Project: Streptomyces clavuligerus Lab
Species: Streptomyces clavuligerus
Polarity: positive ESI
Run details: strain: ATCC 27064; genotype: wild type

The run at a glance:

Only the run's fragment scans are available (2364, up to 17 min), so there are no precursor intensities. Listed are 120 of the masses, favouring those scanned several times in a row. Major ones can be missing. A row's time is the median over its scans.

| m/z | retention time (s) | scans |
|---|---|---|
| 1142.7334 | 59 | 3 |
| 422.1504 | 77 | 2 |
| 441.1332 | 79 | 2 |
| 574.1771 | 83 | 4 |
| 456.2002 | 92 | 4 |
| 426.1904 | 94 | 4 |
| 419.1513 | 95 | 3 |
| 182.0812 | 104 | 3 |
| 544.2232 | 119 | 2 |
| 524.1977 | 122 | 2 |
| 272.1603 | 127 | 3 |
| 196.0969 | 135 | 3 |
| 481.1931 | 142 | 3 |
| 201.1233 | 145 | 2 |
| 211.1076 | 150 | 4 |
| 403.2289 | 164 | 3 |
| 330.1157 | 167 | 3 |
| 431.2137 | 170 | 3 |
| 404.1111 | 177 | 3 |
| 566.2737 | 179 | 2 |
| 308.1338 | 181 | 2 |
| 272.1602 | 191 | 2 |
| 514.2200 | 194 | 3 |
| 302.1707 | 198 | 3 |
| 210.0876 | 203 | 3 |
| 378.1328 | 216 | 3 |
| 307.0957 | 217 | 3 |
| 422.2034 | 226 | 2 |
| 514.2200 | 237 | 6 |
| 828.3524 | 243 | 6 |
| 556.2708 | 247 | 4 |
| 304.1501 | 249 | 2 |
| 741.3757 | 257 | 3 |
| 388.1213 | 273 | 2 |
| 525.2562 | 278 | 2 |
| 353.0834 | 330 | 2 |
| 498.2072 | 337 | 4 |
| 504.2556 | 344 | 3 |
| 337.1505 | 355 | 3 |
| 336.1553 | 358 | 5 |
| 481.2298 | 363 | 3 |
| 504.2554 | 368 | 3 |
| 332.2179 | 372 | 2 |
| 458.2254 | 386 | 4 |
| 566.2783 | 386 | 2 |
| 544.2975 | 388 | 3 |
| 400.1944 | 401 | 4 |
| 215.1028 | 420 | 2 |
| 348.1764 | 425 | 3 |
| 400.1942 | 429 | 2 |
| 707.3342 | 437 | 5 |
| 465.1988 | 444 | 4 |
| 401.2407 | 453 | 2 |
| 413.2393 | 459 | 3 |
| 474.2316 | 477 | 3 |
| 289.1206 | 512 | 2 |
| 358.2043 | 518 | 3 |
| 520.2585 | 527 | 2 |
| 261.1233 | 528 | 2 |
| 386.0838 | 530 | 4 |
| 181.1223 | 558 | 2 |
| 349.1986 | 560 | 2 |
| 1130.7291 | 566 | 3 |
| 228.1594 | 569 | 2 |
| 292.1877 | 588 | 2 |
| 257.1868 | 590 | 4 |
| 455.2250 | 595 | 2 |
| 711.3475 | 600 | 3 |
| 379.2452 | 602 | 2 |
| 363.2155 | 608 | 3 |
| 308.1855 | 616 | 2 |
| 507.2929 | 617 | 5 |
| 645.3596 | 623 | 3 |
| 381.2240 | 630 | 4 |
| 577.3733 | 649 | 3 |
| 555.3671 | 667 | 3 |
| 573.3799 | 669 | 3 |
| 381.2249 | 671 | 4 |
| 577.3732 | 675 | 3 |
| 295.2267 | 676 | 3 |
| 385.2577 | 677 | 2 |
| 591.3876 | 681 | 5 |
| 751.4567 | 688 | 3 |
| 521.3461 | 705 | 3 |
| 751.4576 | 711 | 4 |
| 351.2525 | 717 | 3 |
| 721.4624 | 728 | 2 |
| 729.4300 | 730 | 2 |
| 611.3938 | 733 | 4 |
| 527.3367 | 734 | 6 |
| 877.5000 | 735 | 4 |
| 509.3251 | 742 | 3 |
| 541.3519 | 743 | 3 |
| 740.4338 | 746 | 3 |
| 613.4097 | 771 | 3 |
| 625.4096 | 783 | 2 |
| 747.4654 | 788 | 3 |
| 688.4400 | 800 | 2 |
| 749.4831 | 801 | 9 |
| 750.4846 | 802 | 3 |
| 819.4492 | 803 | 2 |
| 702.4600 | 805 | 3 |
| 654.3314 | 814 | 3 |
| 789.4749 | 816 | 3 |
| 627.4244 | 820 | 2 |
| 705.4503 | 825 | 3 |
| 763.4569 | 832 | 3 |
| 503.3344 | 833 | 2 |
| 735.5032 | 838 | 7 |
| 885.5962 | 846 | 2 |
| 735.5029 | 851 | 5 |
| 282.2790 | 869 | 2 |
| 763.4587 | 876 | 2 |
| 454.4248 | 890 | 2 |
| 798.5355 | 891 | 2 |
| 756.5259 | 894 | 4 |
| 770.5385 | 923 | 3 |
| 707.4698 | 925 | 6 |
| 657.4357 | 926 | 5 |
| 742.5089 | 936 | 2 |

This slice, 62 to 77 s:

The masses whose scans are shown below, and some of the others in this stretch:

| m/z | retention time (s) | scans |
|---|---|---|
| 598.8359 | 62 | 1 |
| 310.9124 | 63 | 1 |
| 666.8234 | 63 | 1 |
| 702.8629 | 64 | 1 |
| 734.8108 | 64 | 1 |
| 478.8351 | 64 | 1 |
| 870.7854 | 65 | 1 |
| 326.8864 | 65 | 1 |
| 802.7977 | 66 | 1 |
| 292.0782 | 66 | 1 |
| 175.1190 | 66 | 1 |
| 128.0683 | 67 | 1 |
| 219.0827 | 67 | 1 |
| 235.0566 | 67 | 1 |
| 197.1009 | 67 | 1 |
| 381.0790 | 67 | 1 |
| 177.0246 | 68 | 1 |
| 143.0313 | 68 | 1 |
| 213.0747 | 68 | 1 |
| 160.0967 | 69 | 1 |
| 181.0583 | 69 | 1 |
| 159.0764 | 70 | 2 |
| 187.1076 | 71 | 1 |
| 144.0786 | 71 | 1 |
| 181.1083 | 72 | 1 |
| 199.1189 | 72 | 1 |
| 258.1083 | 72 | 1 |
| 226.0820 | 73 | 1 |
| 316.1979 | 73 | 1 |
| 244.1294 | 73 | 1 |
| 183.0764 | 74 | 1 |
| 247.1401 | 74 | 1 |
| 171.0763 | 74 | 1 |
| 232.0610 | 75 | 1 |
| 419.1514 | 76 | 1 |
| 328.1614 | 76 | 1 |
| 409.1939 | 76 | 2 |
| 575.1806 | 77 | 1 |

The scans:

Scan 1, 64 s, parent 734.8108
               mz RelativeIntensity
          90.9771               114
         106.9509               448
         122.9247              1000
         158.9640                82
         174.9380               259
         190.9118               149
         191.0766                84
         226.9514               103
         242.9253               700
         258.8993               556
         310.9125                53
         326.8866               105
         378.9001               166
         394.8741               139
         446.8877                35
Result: Likely salt cluster ion: C10O10F15Na4K2+.

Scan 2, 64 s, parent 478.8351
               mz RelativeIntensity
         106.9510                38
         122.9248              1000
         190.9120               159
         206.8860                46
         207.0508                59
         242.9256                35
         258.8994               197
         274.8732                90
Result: Reads as inorganic or metal-containing ion.

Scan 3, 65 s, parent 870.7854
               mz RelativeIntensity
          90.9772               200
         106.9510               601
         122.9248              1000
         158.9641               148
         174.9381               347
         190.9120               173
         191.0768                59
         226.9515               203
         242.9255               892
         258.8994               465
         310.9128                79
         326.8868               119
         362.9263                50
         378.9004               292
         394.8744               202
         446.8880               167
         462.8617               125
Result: Likely salt cluster ion: C12O12F18Na5K2+.

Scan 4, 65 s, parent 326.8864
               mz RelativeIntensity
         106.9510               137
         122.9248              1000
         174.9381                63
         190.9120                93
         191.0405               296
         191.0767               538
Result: Reads as inorganic or metal-containing ion.

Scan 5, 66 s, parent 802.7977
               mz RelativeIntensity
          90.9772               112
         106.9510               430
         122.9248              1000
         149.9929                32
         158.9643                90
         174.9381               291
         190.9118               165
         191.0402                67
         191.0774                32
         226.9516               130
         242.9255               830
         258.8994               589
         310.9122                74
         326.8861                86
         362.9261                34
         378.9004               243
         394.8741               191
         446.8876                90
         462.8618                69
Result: Likely salt cluster ion: C11H7O18F6Na8K2+.

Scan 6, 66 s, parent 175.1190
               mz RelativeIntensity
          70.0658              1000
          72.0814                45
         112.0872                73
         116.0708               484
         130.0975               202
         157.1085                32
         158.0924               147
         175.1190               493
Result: Likely Arginine, NC(N)=NCCCC(N)C(=O)O (C6H14N4O2, [M+H]+). Class: Carboxylic acids and derivatives.
Peak assignments:
- 70.0658 = C4H8N+
- 72.0814 = C4H10N+
- 112.0872 = C5H10N3+ (loss of CH5NO2)
- 116.0708 = C5H10NO2+ (piece *CCCC(N)C(=O)O)
- 130.0975 = C5H12N3O+ (loss of CH3NO)
- 158.0924 = C6H12N3O2+ (loss of NH3)
- 175.1190 = C6H15N4O2+ precursor
Possible structures for C6H14N4O2 [M+H]+ (probability):
- 84% Arginine, NC(N)=NCCCC(N)C(=O)O
- 16% none of these

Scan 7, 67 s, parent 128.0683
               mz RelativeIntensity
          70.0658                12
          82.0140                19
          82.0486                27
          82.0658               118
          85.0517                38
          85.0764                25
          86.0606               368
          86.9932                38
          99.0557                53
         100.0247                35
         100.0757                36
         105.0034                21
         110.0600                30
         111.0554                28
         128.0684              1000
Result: Fragments with one fitting formula: 99.0557 C4H7N2O+, 86.0606 C4H8NO+. Formula: undetermined. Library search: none.

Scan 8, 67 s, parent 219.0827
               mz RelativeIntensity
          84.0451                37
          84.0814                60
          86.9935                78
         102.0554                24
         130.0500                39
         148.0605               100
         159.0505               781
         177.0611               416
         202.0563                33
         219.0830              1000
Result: Comes out with scan 6, and the two masses fit one molecule, C6H14N4O2, as [M+H]+ there and [M+2Na-H]+ here. Going by this scan only: Formula: undetermined. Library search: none.

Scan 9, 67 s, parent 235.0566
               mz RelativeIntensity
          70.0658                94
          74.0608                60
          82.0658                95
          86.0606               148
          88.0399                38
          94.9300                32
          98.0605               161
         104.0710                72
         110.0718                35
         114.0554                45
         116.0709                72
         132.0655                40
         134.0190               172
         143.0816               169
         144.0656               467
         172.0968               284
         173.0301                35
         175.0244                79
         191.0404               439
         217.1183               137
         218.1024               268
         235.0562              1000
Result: Ion formula C6H13KN4NaO2+; adduct and structure open. Another ion of the same compound would help confirm this.

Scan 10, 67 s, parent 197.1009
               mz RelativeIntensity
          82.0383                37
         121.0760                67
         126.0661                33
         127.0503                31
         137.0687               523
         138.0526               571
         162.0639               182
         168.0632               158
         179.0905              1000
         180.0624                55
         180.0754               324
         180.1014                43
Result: Elutes with scan 6, and the two masses fit one molecule, C6H14N4O2, as [M+H]+ there and [M+Na]+ here. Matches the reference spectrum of Arginine. Formula C6H14N4O2, ion [M+Na]+, structure O=C(O)C(N)CCCNC(=N)N.
Peak assignments:
- 137.0687 = C5H10N2NaO+ (loss of CH4N2O)
- 138.0526 = C5H9NNaO2+ (loss of CH5N3)
- 179.0905 = C6H12N4NaO+ (loss of H2O)
- 180.0754 = C6H11N3NaO2+ (loss of NH3)

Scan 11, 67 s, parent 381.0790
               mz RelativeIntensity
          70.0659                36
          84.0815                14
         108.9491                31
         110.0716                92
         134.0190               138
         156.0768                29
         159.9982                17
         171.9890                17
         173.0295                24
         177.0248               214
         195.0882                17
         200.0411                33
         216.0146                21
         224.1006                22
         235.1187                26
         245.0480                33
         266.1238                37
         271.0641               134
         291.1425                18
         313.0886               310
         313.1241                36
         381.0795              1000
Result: Fragments with one fitting formula: 156.0768 C6H10N3O2+, 110.0716 C5H8N3+. Formula: undetermined. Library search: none.

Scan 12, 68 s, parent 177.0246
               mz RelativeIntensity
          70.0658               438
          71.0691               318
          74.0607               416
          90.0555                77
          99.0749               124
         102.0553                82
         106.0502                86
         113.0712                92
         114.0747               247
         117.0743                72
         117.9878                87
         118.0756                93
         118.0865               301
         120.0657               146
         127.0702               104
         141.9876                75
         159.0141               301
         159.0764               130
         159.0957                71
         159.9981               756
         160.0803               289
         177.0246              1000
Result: Losses from the precursor: NH3 to 159.9981, H2O to 159.0141. Fragments with one fitting formula: 106.0502 C3H8NO3+. Formula: undetermined. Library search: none.

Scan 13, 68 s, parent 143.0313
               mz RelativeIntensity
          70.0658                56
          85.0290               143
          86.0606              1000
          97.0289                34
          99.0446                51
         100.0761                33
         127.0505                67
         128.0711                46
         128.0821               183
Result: Formula: undetermined. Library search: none.

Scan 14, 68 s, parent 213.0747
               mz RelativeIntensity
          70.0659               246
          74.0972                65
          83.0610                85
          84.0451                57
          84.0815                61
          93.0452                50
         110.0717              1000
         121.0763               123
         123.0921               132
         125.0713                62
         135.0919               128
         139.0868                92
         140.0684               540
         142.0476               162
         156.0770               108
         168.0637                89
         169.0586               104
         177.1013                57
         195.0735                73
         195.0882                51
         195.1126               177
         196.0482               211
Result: Elutes with scan 6, and together they fit one molecule, C6H14N4O2, as [M+H]+ there and [M+K]+ here. Likely Arginine, NC(N)=NCCCC(N)C(=O)O (C6H14N4O2, [M+K]+). Class: Carboxylic acids and derivatives. Another ion of the same compound would help confirm this.
Peak assignments:
- 70.0659 = C4H8N+
- 74.0972 = C4H12N+
- 83.0610 = C4H7N2+
- 84.0451 = C4H6NO+
- 84.0815 = C5H10N+
- 93.0452 = C5H5N2+
- 110.0717 = C5H8N3+
- 125.0713 = C6H9N2O+
- 156.0770 = C6H10N3O2+
- 196.0482 = C6H11KN3O2+ (loss of NH3)

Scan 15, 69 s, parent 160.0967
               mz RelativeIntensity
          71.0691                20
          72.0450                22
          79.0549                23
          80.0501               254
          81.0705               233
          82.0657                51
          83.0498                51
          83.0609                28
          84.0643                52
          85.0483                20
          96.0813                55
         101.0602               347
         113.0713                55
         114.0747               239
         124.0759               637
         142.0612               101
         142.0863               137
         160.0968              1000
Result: C7H14NO3+; most likely C7H13NO3 as [M+H]+. No structure assigned.
Peak assignments:
- 80.0501 = C5H6N+
- 81.0705 = C6H9+ (loss of CH5NO3)
- 82.0657 = C5H8N+ (loss of C2H6O3)
- 83.0498 = C5H7O+ (loss of C2H7NO2)
- 96.0813 = C6H10N+ (loss of CH2O2 + H2O)
- 101.0602 = C5H9O2+ (loss of C2H5NO)
- 124.0759 = C7H10NO+ (loss of 2 H2O)
- 142.0863 = C7H12NO2+ (loss of H2O)
- 160.0968 = C7H14NO3+ precursor

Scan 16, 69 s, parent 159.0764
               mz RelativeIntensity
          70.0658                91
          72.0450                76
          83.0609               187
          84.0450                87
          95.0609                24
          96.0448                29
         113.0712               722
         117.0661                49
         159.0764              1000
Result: Neutral formula C6H10N2O3 ([M+H]+); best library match 5-hydroxyectoine, SMILES CC1=NC(C(=O)O)C(O)CN1.
Peak assignments:
- 72.0450 = C3H6NO+ (loss of C3H5NO2)
- 83.0609 = C4H7N2+ (loss of C2H4O3)
- 84.0450 = C4H6NO+ (loss of C2H5NO2)
- 95.0609 = C5H7N2+ (loss of CH2O2 + H2O)
- 96.0448 = C5H6NO+ (loss of CH5NO2)
- 113.0712 = C5H9N2O+ (loss of CH2O2)
- 117.0661 = C4H9N2O2+ (loss of C2H2O)
- 159.0764 = C6H11N2O3+ precursor

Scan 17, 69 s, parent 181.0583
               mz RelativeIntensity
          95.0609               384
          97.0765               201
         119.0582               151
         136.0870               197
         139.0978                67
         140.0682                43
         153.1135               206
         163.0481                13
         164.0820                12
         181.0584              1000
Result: Appears at about the same time as scan 16, and the two masses fit one molecule, C6H10N2O3, as [M+H]+ there and [M+Na]+ here. Likely 5-hydroxyectoine, CC1=NC(C(=O)O)C(O)CN1 (C6H10N2O3, [M+Na]+). Class: Carboxylic acids and derivatives. Another ion of the same compound would help confirm this.
Peak assignments:
- 95.0609 = C5H7N2+ (loss of CH3NaO3)
- 97.0765 = C5H9N2+ (loss of CHNaO3)
- 119.0582 = C5H8N2Na+ (loss of CH2O3)
- 181.0584 = C6H10N2NaO3+ precursor

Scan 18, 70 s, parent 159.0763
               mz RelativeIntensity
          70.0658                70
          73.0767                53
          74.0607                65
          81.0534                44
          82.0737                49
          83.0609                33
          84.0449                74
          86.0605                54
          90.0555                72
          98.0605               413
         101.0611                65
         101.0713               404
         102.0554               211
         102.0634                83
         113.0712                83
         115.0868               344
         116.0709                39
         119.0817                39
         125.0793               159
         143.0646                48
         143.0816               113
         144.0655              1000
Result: Ion formula C6H11N2O3+; adduct and structure open.
Peak assignments:
- 70.0658 = C4H8N+ (loss of C2H3NO3)
- 73.0767 = C3H9N2+ (loss of C3H2O3)
- 74.0607 = C3H8NO+ (loss of C3H3NO2)
- 84.0449 = C4H6NO+ (loss of C2H5NO2)
- 86.0605 = C4H8NO+ (loss of C2H3NO2)
- 90.0555 = C3H8NO2+ (loss of C3H3NO)
- 98.0605 = C5H8NO+ (loss of CH3NO2)
- 101.0713 = C4H9N2O+ (loss of C2H2O2)
- 102.0554 = C4H8NO2+ (loss of C2H3NO)
- 113.0712 = C5H9N2O+ (loss of CH2O2)
- 115.0868 = C5H11N2O+ (loss of CO2)

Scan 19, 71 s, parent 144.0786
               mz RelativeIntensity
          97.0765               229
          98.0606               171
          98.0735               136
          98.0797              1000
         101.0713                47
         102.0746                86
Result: Losses from the precursor: CH2O2 to 98.0735. Fragments with one fitting formula: 98.0606 C5H8NO+, 97.0765 C5H9N2+. Formula: undetermined. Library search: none.

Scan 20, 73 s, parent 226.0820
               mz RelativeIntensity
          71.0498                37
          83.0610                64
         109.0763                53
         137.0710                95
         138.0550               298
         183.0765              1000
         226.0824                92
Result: Ion formula probably C9H12N3O4+.
Peak assignments:
- 83.0610 = C4H7N2+
- 109.0763 = C6H9N2+
- 137.0710 = C7H9N2O+ (loss of C2H3NO3)
- 138.0550 = C7H8NO2+ (loss of C2H4N2O2)
- 183.0765 = C8H11N2O3+ (loss of HNCO)
- 226.0824 = C9H12N3O4+ precursor

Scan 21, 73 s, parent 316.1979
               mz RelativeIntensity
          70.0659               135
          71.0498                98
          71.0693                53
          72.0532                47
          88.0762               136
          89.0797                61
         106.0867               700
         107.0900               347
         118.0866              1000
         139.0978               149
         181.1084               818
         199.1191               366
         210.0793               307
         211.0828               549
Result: Tentative formulas, best first: C13H26N5O4+ 0.81. If right, neutral C13H25N5O4, [M+H]+. Assuming C13H26N5O4+: fragments: 199.1191 C8H15N4O2+, 181.1084 C8H13N4O+, 139.0978 C6H11N4+, 118.0866 C5H12NO2+, 106.0867 C4H12NO2+, 88.0762 C4H10NO+, 71.0498 C4H7O+, 70.0659 C4H8N+. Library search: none.

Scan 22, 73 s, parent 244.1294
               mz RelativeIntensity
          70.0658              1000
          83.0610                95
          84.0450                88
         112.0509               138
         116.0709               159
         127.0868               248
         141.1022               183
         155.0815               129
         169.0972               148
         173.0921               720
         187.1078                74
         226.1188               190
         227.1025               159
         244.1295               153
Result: [M+H]+ of C10H17N3O4; a weak lead is glutaminylproline, NC(=O)CCC(N)C(=O)N1CCCC1C(=O)O or something close to it.
Peak assignments:
- 70.0658 = C4H8N+
- 83.0610 = C4H7N2+
- 84.0450 = C4H6NO+
- 112.0509 = C4H6N3O+
- 116.0709 = C5H10NO2+
- 127.0868 = C6H11N2O+
- 141.1022 = C7H13N2O+
- 155.0815 = C7H11N2O2+ (loss of C3H7NO2)
- 169.0972 = C8H13N2O2+ (loss of C2H5NO2)
- 173.0921 = C7H13N2O3+ (loss of C3H5NO)
- 187.1078 = C8H15N2O3+ (loss of C2H3NO)
- 226.1188 = C10H16N3O3+ (loss of H2O)
- 227.1025 = C10H15N2O4+ (loss of NH3)
- 244.1295 = C10H18N3O4+ precursor

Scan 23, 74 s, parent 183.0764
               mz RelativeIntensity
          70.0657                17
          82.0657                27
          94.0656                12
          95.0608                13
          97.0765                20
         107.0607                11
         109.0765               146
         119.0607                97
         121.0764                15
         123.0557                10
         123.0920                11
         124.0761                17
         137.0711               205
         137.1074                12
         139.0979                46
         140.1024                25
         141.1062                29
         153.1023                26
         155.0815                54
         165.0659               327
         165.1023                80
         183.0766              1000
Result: Ion formula C8H11N2O3+; adduct and structure open.
Peak assignments:
- 70.0657 = C4H8N+
- 82.0657 = C5H8N+
- 97.0765 = C5H9N2+ (loss of C3H2O3)
- 109.0765 = C6H9N2+ (loss of C2H2O3)
- 119.0607 = C7H7N2+ (loss of CH2O2 + H2O)
- 121.0764 = C7H9N2+ (loss of CH2O3)
- 124.0761 = C7H10NO+ (loss of CHNO2)
- 137.0711 = C7H9N2O+ (loss of CH2O2)
- 155.0815 = C7H11N2O2+ (loss of CO)
- 165.0659 = C8H9N2O2+ (loss of H2O)
- 183.0766 = C8H11N2O3+ precursor

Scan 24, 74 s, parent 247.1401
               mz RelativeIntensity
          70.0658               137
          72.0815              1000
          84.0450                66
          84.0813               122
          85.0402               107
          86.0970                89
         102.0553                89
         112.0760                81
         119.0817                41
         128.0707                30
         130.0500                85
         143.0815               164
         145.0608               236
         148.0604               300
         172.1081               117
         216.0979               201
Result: C9H19N4O4+; most likely C9H18N4O4 as [M+H]+. No structure assigned.
Peak assignments:
- 70.0658 = C4H8N+
- 72.0815 = C4H10N+
- 84.0450 = C4H6NO+
- 84.0813 = C5H10N+
- 85.0402 = C3H5N2O+
- 86.0970 = C5H12N+
- 102.0553 = C4H8NO2+
- 112.0760 = C6H10NO+
- 119.0817 = C4H11N2O2+
- 130.0500 = C5H8NO3+
- 143.0815 = C6H11N2O2+
- 145.0608 = C5H9N2O3+
- 148.0604 = C5H10NO4+ (loss of C4H9N3)
- 172.1081 = C7H14N3O2+ (loss of C2H5NO2)
- 216.0979 = C8H14N3O4+ (loss of CH5N)

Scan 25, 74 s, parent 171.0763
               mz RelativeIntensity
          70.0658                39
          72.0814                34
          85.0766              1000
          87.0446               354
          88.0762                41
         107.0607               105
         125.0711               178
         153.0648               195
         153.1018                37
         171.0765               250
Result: C7H11N2O3+; most likely C7H10N2O3 as [M+H]+. No structure assigned.
Peak assignments:
- 85.0766 = C4H9N2+ (loss of C3H2O3)
- 87.0446 = C4H7O2+ (loss of C3H4N2O)
- 88.0762 = C4H10NO+ (loss of C3HNO2)
- 107.0607 = C6H7N2+ (loss of CH2O2 + H2O)
- 125.0711 = C6H9N2O+ (loss of CH2O2)
- 171.0765 = C7H11N2O3+ precursor
Possible structures for C7H10N2O3 [M+H]+ (probability):
- 19% 3-hydroxy-2-(1H-pyrrol-2-ylamino)propanoic acid, O=C(O)C(CO)Nc1ccc[nH]1
- 4% Cyclo-(2-hydroxy-Pro-Gly), O=C1CNC(=O)C2(O)CCCN12
- 4% 3-(1-methyl-5-oxo-4H-imidazol-4-yl)propanoic acid, CN1C=NC(CCC(=O)O)C1=O
- 3% 2-hydroxy-3-(1H-imidazol-5-yl)-2-methylpropanoic acid, CC(O)(Cc1cnc[nH]1)C(=O)O
- 70% none of these

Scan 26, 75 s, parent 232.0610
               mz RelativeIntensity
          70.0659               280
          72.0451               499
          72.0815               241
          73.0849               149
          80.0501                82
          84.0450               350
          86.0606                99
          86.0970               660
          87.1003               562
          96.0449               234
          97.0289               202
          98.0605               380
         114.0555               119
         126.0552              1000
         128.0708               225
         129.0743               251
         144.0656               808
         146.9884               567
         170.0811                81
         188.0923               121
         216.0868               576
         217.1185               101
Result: Fragments with one fitting formula: 170.0811 C8H12NO3+, 126.0552 C6H8NO2+, 97.0289 C5H5O2+, 96.0449 C5H6NO+. Formula: undetermined. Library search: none.

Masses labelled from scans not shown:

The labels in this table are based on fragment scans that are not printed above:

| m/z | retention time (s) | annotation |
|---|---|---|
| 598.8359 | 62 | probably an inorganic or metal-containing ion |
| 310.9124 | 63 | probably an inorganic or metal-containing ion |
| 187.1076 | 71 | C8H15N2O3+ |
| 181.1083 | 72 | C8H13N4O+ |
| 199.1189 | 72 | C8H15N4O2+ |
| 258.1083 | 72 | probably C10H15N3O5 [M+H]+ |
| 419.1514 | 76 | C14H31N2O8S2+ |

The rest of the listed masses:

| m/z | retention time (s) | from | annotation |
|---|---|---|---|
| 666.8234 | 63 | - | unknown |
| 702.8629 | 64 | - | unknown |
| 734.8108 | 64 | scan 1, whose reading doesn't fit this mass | unknown |
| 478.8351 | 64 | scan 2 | probably an inorganic or metal-containing ion |
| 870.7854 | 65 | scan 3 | probably a salt cluster ion |
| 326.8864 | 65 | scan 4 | probably an inorganic or metal-containing ion |
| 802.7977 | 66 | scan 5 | probably a salt cluster ion |
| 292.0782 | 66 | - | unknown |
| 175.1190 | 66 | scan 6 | likely Arginine, C6H14N4O2 [M+H]+ |
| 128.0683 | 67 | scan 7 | unknown |
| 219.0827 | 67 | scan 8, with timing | probably [M+2Na-H]+ of the molecule that gives 175.1190 (likely Arginine) |
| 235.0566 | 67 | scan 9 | probably C6H13KN4NaO2+ |
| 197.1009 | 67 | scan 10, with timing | probably [M+Na]+ of the molecule that gives 175.1190 (likely Arginine) |
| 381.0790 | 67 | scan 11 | unknown |
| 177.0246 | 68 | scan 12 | unknown |
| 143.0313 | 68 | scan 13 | unknown |
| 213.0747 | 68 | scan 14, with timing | probably [M+K]+ of the molecule that gives 175.1190 (likely Arginine) |
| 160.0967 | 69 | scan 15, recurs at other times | probably C7H13NO3 [M+H]+ (perhaps background, or a peak's tail) |
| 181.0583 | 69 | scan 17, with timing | probably [M+Na]+ of the molecule that gives 159.0764 (putatively 5-hydroxyectoine) |
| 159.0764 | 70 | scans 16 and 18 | putatively 5-hydroxyectoine, C6H10N2O3 [M+H]+ |
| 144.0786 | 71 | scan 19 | unknown |
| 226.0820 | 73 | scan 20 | tentatively C9H12N3O4+ |
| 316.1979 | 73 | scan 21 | unknown |
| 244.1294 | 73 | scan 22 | tentatively glutaminylproline or an isomer, C10H17N3O4 [M+H]+ |
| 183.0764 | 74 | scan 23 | C8H11N2O3+ |
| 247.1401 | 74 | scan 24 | probably C9H18N4O4 [M+H]+ |
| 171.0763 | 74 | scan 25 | probably C7H10N2O3 [M+H]+ |
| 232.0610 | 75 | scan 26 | unknown |
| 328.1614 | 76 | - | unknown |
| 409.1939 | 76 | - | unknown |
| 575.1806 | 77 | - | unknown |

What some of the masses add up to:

- At 66 s, 4 masses probably come from one molecule, likely Arginine (C6H14N4O2): 175.1190 [M+H]+, 197.1009 [M+Na]+, 213.0747 [M+K]+ and 219.0827 [M+2Na-H]+.
- At 70 s, 2 masses probably come from one molecule, putatively 5-hydroxyectoine (C6H10N2O3): 159.0764 [M+H]+ and 181.0583 [M+Na]+.